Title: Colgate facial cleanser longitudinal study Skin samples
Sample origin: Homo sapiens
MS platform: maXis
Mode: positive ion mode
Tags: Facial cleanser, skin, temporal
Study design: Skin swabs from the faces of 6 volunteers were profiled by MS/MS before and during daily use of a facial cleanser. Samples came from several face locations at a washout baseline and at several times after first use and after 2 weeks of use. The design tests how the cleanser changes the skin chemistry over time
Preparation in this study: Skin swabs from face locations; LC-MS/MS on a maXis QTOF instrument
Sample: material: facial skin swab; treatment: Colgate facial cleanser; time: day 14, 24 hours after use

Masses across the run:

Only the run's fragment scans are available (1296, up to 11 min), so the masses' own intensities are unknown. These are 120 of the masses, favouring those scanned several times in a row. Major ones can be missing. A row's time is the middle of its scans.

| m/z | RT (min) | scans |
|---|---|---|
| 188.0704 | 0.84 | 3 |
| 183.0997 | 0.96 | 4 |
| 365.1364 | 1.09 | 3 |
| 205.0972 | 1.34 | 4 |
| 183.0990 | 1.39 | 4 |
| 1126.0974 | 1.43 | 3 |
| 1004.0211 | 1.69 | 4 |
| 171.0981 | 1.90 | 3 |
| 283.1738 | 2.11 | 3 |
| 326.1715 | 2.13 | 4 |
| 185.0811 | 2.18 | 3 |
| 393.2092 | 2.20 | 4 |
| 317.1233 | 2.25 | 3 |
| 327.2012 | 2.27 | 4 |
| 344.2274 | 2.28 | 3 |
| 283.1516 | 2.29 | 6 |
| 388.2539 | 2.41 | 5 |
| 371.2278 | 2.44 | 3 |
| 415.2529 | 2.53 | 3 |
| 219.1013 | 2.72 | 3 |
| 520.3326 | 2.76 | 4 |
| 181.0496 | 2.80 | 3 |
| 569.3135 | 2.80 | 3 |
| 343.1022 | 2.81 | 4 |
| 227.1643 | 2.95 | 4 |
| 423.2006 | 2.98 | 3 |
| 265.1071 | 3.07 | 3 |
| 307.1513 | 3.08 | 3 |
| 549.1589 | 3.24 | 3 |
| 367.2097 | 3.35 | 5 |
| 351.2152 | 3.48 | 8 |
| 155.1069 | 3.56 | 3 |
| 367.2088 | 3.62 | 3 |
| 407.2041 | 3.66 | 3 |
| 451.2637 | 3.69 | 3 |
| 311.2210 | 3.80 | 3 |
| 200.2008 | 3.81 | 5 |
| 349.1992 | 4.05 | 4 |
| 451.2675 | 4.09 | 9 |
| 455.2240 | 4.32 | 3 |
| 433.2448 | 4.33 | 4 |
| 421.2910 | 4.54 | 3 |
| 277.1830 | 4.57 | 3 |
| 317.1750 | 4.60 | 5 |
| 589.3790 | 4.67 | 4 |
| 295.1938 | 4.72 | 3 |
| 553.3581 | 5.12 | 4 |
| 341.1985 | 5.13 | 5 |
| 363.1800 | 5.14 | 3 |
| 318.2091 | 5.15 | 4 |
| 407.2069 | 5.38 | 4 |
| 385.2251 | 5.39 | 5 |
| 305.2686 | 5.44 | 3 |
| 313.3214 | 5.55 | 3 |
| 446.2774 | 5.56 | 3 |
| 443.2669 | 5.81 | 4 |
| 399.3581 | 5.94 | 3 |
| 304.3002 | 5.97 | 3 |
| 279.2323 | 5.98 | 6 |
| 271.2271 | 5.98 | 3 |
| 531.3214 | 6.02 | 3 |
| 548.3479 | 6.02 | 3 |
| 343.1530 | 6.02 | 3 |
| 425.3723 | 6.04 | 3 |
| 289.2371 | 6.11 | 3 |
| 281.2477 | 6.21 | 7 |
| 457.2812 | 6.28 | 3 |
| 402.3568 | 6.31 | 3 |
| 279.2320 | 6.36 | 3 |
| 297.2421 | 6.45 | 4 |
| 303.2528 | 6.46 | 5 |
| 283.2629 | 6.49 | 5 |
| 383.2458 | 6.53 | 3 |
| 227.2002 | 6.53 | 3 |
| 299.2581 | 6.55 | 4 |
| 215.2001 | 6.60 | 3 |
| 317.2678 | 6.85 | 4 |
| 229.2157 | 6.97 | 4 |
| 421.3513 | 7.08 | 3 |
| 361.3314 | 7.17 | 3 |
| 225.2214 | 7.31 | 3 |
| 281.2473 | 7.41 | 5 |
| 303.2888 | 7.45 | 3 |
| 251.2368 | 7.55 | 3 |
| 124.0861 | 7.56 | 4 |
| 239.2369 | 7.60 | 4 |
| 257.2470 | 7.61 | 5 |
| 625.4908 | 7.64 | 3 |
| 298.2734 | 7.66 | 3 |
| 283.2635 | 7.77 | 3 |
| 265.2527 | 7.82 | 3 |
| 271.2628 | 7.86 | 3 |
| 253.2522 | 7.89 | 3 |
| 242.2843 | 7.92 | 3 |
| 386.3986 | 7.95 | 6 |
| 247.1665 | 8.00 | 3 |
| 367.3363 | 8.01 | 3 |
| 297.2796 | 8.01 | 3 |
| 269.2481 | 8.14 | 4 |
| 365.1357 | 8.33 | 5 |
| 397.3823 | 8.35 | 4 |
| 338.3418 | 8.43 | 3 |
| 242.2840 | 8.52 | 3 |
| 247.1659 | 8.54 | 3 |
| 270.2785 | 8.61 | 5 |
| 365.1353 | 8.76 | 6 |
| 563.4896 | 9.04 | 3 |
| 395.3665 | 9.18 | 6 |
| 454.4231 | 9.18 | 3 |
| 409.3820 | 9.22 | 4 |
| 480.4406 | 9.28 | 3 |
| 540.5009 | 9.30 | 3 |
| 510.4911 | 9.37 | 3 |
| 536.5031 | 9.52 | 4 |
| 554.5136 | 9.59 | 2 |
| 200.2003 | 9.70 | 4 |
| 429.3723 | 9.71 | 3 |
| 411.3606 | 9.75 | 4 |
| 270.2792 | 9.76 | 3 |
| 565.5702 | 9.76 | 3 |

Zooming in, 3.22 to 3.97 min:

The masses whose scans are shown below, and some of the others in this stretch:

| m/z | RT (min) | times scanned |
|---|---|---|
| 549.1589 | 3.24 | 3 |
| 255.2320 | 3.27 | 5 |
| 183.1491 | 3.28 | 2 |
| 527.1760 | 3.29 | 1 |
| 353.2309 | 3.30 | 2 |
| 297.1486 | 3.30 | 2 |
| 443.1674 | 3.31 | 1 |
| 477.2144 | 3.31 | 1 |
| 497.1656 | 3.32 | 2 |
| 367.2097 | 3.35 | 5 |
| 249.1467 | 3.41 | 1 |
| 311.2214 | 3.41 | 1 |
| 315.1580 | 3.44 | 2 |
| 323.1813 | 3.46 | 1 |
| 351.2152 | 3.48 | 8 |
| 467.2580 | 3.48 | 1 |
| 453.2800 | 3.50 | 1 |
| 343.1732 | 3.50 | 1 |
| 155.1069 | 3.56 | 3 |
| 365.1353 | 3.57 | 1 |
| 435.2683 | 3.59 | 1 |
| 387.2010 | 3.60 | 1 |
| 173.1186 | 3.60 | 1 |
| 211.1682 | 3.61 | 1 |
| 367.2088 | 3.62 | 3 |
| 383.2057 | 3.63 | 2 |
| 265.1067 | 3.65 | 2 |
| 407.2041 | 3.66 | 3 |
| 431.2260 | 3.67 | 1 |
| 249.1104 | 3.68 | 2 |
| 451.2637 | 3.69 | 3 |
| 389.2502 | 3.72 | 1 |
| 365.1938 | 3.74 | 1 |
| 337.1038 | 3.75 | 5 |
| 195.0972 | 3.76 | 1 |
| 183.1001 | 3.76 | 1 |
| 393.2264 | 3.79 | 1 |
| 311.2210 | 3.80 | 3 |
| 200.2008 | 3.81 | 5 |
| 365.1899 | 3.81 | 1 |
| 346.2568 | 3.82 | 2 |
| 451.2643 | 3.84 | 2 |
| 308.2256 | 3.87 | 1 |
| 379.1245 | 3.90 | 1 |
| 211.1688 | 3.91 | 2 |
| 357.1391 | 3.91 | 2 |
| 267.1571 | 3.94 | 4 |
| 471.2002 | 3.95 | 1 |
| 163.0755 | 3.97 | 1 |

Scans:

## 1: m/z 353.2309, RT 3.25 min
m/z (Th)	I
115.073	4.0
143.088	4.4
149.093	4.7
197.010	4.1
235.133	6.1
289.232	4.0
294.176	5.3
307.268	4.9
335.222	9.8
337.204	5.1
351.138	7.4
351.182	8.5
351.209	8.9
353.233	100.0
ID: Ion formula probably C20H33O5+.

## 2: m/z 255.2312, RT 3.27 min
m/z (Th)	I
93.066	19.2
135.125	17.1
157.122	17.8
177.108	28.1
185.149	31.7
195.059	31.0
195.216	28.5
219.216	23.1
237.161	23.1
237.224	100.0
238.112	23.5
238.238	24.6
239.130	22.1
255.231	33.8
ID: Likely formula C16H30O2 ([M+H]+, ion C16H31O2+). Some main peaks are unassigned, so the spectrum may be mixed.

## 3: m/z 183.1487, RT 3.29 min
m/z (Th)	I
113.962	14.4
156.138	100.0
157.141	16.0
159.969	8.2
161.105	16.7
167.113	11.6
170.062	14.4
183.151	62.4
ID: Neutral losses: HCN to 156.138. Tentative formulas, best first: C10H19N2O+, score 0.10. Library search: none.

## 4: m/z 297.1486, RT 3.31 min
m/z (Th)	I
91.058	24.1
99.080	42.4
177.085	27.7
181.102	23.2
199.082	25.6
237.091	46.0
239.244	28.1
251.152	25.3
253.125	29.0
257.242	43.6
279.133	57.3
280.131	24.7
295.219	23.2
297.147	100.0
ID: Ion formula probably C19H21O3+. Some main peaks are unassigned, so the spectrum may be mixed.

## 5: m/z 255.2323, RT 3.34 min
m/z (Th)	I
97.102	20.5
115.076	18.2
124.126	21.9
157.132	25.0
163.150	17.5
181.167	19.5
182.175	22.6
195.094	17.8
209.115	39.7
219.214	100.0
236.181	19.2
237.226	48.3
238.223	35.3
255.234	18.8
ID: Ion formula probably C16H31O2+. Some main peaks are unassigned, so the spectrum may be mixed.

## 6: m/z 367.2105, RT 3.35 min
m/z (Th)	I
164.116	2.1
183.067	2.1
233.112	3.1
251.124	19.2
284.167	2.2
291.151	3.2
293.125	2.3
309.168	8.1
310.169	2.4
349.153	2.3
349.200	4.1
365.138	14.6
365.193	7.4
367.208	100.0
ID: Ion formula probably C18H32NaO6+. A better scan would help confirm this.

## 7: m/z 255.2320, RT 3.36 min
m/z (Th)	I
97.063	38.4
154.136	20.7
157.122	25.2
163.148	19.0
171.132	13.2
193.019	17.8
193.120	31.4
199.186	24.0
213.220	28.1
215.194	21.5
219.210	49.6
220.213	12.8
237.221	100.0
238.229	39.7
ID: Likely formula C16H30O2 ([M+H]+, ion C16H31O2+). Estimated probability 0.72.
Annotated peaks:
  157.122 = C9H17O2+ loss of C7H14
  213.220 = C14H29O+ loss of C2H2O
  219.210 = C16H27+ loss of 2 H2O
  237.221 = C16H29O+ loss of H2O

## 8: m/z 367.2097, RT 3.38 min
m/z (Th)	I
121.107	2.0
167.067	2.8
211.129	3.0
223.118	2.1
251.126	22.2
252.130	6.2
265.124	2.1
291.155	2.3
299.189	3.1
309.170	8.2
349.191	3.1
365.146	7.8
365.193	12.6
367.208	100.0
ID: Ion formula probably C18H32NaO6+. A better scan would help confirm this.

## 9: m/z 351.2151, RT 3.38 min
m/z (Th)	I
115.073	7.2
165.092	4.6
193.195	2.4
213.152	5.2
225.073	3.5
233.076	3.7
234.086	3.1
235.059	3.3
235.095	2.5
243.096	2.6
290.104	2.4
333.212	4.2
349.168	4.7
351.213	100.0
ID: Ion formula probably C20H31O5+. A better scan would help confirm this.

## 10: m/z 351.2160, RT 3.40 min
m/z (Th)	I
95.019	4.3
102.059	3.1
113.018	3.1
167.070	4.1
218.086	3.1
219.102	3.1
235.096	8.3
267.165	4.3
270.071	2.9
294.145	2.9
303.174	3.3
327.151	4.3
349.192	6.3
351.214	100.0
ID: Likely formula C20H30O5 ([M+H]+, ion C20H31O5+).

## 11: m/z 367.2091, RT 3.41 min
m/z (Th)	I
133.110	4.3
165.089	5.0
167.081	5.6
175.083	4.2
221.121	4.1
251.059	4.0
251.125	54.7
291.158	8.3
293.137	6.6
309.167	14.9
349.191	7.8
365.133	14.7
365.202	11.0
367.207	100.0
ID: Ion formula probably C18H32NaO6+. Estimated probability 0.58.
Annotated peaks:
  165.089 = C8H14NaO2+
  251.125 = C12H20NaO4+ loss of C6H12O2
  293.137 = C14H22NaO5+ loss of C4H10O
  367.207 = C18H32NaO6+ (precursor)

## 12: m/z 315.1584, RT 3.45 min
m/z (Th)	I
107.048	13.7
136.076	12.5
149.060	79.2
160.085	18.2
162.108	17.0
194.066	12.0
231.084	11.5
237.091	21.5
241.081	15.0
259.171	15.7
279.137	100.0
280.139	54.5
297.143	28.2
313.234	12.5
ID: Likely formula C19H22O4 ([M+H]+, ion C19H23O4+).

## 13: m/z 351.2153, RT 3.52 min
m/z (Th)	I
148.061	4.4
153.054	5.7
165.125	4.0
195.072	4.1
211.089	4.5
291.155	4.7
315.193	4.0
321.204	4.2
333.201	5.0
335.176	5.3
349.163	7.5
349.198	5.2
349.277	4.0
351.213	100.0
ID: Ion formula probably C20H31O5+.

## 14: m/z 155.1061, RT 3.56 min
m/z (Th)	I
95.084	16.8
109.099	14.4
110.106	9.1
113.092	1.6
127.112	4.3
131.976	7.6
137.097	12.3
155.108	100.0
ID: Neutral losses: H2O to 137.097, CO to 127.112. By mass alone: 137.097 C9H13O+, 127.112 C8H15O+. No formula scored well. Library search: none.

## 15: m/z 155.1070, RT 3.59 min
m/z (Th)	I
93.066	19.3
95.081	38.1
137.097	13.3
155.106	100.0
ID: Likely formula C9H14O2 ([M+H]+, ion C9H15O2+).

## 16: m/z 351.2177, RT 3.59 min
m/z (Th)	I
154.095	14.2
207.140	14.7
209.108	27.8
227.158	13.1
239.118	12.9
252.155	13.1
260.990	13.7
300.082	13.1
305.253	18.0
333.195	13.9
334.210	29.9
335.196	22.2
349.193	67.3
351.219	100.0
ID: Ion formula probably C20H31O5+. A better scan would help confirm this. Some main peaks are unassigned, so the spectrum may be mixed.

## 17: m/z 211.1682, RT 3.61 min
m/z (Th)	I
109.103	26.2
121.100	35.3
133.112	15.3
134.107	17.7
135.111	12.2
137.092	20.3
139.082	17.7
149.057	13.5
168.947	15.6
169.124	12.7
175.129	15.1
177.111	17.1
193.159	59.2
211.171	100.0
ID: Ion formula probably C13H23O2+.

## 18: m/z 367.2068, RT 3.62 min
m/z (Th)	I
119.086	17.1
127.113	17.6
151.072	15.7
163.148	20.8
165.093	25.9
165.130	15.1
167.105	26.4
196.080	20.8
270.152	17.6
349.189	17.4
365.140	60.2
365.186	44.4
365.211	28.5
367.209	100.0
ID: Ion formula probably C18H32NaO6+. A better scan would help confirm this.

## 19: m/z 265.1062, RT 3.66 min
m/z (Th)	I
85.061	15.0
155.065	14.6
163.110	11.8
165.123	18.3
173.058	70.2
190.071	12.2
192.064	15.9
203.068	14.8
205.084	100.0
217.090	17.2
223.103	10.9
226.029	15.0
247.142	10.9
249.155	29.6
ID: Ion formula probably C14H17O5+.

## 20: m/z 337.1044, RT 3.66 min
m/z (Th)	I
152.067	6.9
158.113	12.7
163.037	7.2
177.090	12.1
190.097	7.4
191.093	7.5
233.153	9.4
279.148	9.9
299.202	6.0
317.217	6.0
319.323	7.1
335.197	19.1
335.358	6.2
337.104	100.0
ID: Ion formula probably C18H18NaO5+. Another ion of the same compound would help confirm this.

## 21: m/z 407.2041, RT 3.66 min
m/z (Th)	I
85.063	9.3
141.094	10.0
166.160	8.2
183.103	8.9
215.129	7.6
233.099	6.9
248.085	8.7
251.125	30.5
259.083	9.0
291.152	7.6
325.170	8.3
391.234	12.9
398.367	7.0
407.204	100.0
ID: Ion formula probably C22H31O7+. A better scan would help confirm this.

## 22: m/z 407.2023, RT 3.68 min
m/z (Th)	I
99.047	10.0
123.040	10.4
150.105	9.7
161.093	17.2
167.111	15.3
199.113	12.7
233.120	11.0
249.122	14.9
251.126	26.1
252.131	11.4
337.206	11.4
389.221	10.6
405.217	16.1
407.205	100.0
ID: Ion formula probably C22H31O7+. A better scan would help confirm this.

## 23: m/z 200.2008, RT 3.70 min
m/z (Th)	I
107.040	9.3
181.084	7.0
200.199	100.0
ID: Composition C12H26NO+; not identified further. A better scan would help confirm this.

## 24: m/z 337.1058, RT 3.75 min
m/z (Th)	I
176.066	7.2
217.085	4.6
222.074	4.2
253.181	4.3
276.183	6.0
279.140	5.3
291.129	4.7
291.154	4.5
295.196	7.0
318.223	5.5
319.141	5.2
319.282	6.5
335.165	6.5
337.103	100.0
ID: Ion formula probably C18H18NaO5+. Another ion of the same compound would help confirm this.

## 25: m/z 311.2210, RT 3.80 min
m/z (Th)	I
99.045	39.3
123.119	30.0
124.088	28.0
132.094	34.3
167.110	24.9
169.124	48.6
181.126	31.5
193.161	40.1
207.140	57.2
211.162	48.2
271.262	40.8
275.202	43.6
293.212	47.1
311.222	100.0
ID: Ion formula probably C18H31O4+. Some main peaks are unassigned, so the spectrum may be mixed.

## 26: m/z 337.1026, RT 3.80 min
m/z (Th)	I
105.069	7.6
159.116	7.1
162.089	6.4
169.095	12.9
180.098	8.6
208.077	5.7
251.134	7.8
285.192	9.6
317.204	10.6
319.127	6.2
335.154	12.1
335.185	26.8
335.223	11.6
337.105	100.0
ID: Ion formula probably C18H18NaO5+. Another ion of the same compound would help confirm this.

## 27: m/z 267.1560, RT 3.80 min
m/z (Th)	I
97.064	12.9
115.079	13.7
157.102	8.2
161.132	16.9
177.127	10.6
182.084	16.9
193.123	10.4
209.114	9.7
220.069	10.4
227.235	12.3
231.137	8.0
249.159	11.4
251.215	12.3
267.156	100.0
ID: Ion formula probably C13H24NaO4+. A better scan would help confirm this.

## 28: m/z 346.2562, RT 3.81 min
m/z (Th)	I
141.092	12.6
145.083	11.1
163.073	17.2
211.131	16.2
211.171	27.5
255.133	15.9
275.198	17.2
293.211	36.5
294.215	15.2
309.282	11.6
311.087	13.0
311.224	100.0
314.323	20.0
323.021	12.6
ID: Composition C18H36NO5+; not identified further. A better scan would help confirm this.

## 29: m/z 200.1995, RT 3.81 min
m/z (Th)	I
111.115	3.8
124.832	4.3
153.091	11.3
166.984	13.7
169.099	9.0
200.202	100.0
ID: Ion formula probably C12H26NO+.

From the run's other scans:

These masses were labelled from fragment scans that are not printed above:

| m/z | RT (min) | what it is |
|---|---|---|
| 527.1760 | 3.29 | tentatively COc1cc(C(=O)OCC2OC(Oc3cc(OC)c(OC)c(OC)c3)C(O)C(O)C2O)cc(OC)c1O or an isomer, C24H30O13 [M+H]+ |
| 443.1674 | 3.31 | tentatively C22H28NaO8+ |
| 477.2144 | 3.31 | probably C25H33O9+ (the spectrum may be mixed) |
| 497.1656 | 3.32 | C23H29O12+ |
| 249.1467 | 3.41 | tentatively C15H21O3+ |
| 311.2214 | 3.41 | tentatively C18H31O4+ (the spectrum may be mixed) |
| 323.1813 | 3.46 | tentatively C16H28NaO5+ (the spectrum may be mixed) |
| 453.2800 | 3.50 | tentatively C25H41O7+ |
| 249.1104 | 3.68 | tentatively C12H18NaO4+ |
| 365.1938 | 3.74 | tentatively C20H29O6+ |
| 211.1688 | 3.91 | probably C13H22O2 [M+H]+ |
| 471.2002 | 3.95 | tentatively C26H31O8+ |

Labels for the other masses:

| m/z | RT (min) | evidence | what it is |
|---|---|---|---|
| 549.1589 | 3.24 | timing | probably [M+Na]+ of the molecule that gives 527.1760 (C24H30O13) |
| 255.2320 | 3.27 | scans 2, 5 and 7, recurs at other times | probably C16H30O2 [M+H]+ (the spectrum may be mixed) (perhaps background, or a peak's tail) |
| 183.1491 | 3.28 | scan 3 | unknown |
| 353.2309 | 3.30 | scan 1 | tentatively C20H33O5+ |
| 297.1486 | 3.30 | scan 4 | tentatively C19H21O3+ (the spectrum may be mixed) |
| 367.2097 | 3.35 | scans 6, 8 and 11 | tentatively C18H32NaO6+ |
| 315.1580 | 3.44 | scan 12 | probably C19H22O4 [M+H]+ |
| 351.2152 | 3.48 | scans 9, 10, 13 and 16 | probably C20H30O5 [M+H]+ |
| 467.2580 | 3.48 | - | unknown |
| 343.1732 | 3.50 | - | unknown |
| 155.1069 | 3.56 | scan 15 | probably C9H14O2 [M+H]+ |
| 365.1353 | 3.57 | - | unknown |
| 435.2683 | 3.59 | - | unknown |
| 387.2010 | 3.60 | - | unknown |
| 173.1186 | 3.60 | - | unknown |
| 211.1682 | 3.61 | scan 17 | tentatively C13H23O2+ |
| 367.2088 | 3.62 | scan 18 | tentatively C18H32NaO6+ |
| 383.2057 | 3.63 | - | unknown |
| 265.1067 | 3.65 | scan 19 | tentatively C14H17O5+ |
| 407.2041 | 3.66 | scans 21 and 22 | tentatively C22H31O7+ |
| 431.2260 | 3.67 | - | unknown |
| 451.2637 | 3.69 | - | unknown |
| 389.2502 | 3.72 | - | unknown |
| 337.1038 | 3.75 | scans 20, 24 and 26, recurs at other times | tentatively C18H18NaO5+ (perhaps background, or a peak's tail) |
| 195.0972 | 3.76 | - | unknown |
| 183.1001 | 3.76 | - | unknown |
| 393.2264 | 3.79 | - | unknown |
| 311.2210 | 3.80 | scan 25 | tentatively C18H31O4+ (the spectrum may be mixed) |
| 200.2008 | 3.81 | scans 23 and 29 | probably C12H26NO+ |
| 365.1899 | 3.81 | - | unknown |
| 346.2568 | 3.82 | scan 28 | probably C18H36NO5+ |
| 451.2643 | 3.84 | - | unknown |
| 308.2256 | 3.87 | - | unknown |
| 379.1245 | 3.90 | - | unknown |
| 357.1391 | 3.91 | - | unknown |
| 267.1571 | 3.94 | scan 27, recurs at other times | tentatively C13H24NaO4+ (perhaps background, or a peak's tail) |
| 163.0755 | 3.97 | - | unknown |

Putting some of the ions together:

- At 3.29 min, 2 masses probably come from one molecule, tentatively COc1cc(C(=O)OCC2OC(Oc3cc(OC)c(OC)c(OC)c3)C(O)C(O)C2O)cc(OC)c1O or an isomer (C24H30O13): 527.1760 [M+H]+ and 549.1589 [M+Na]+.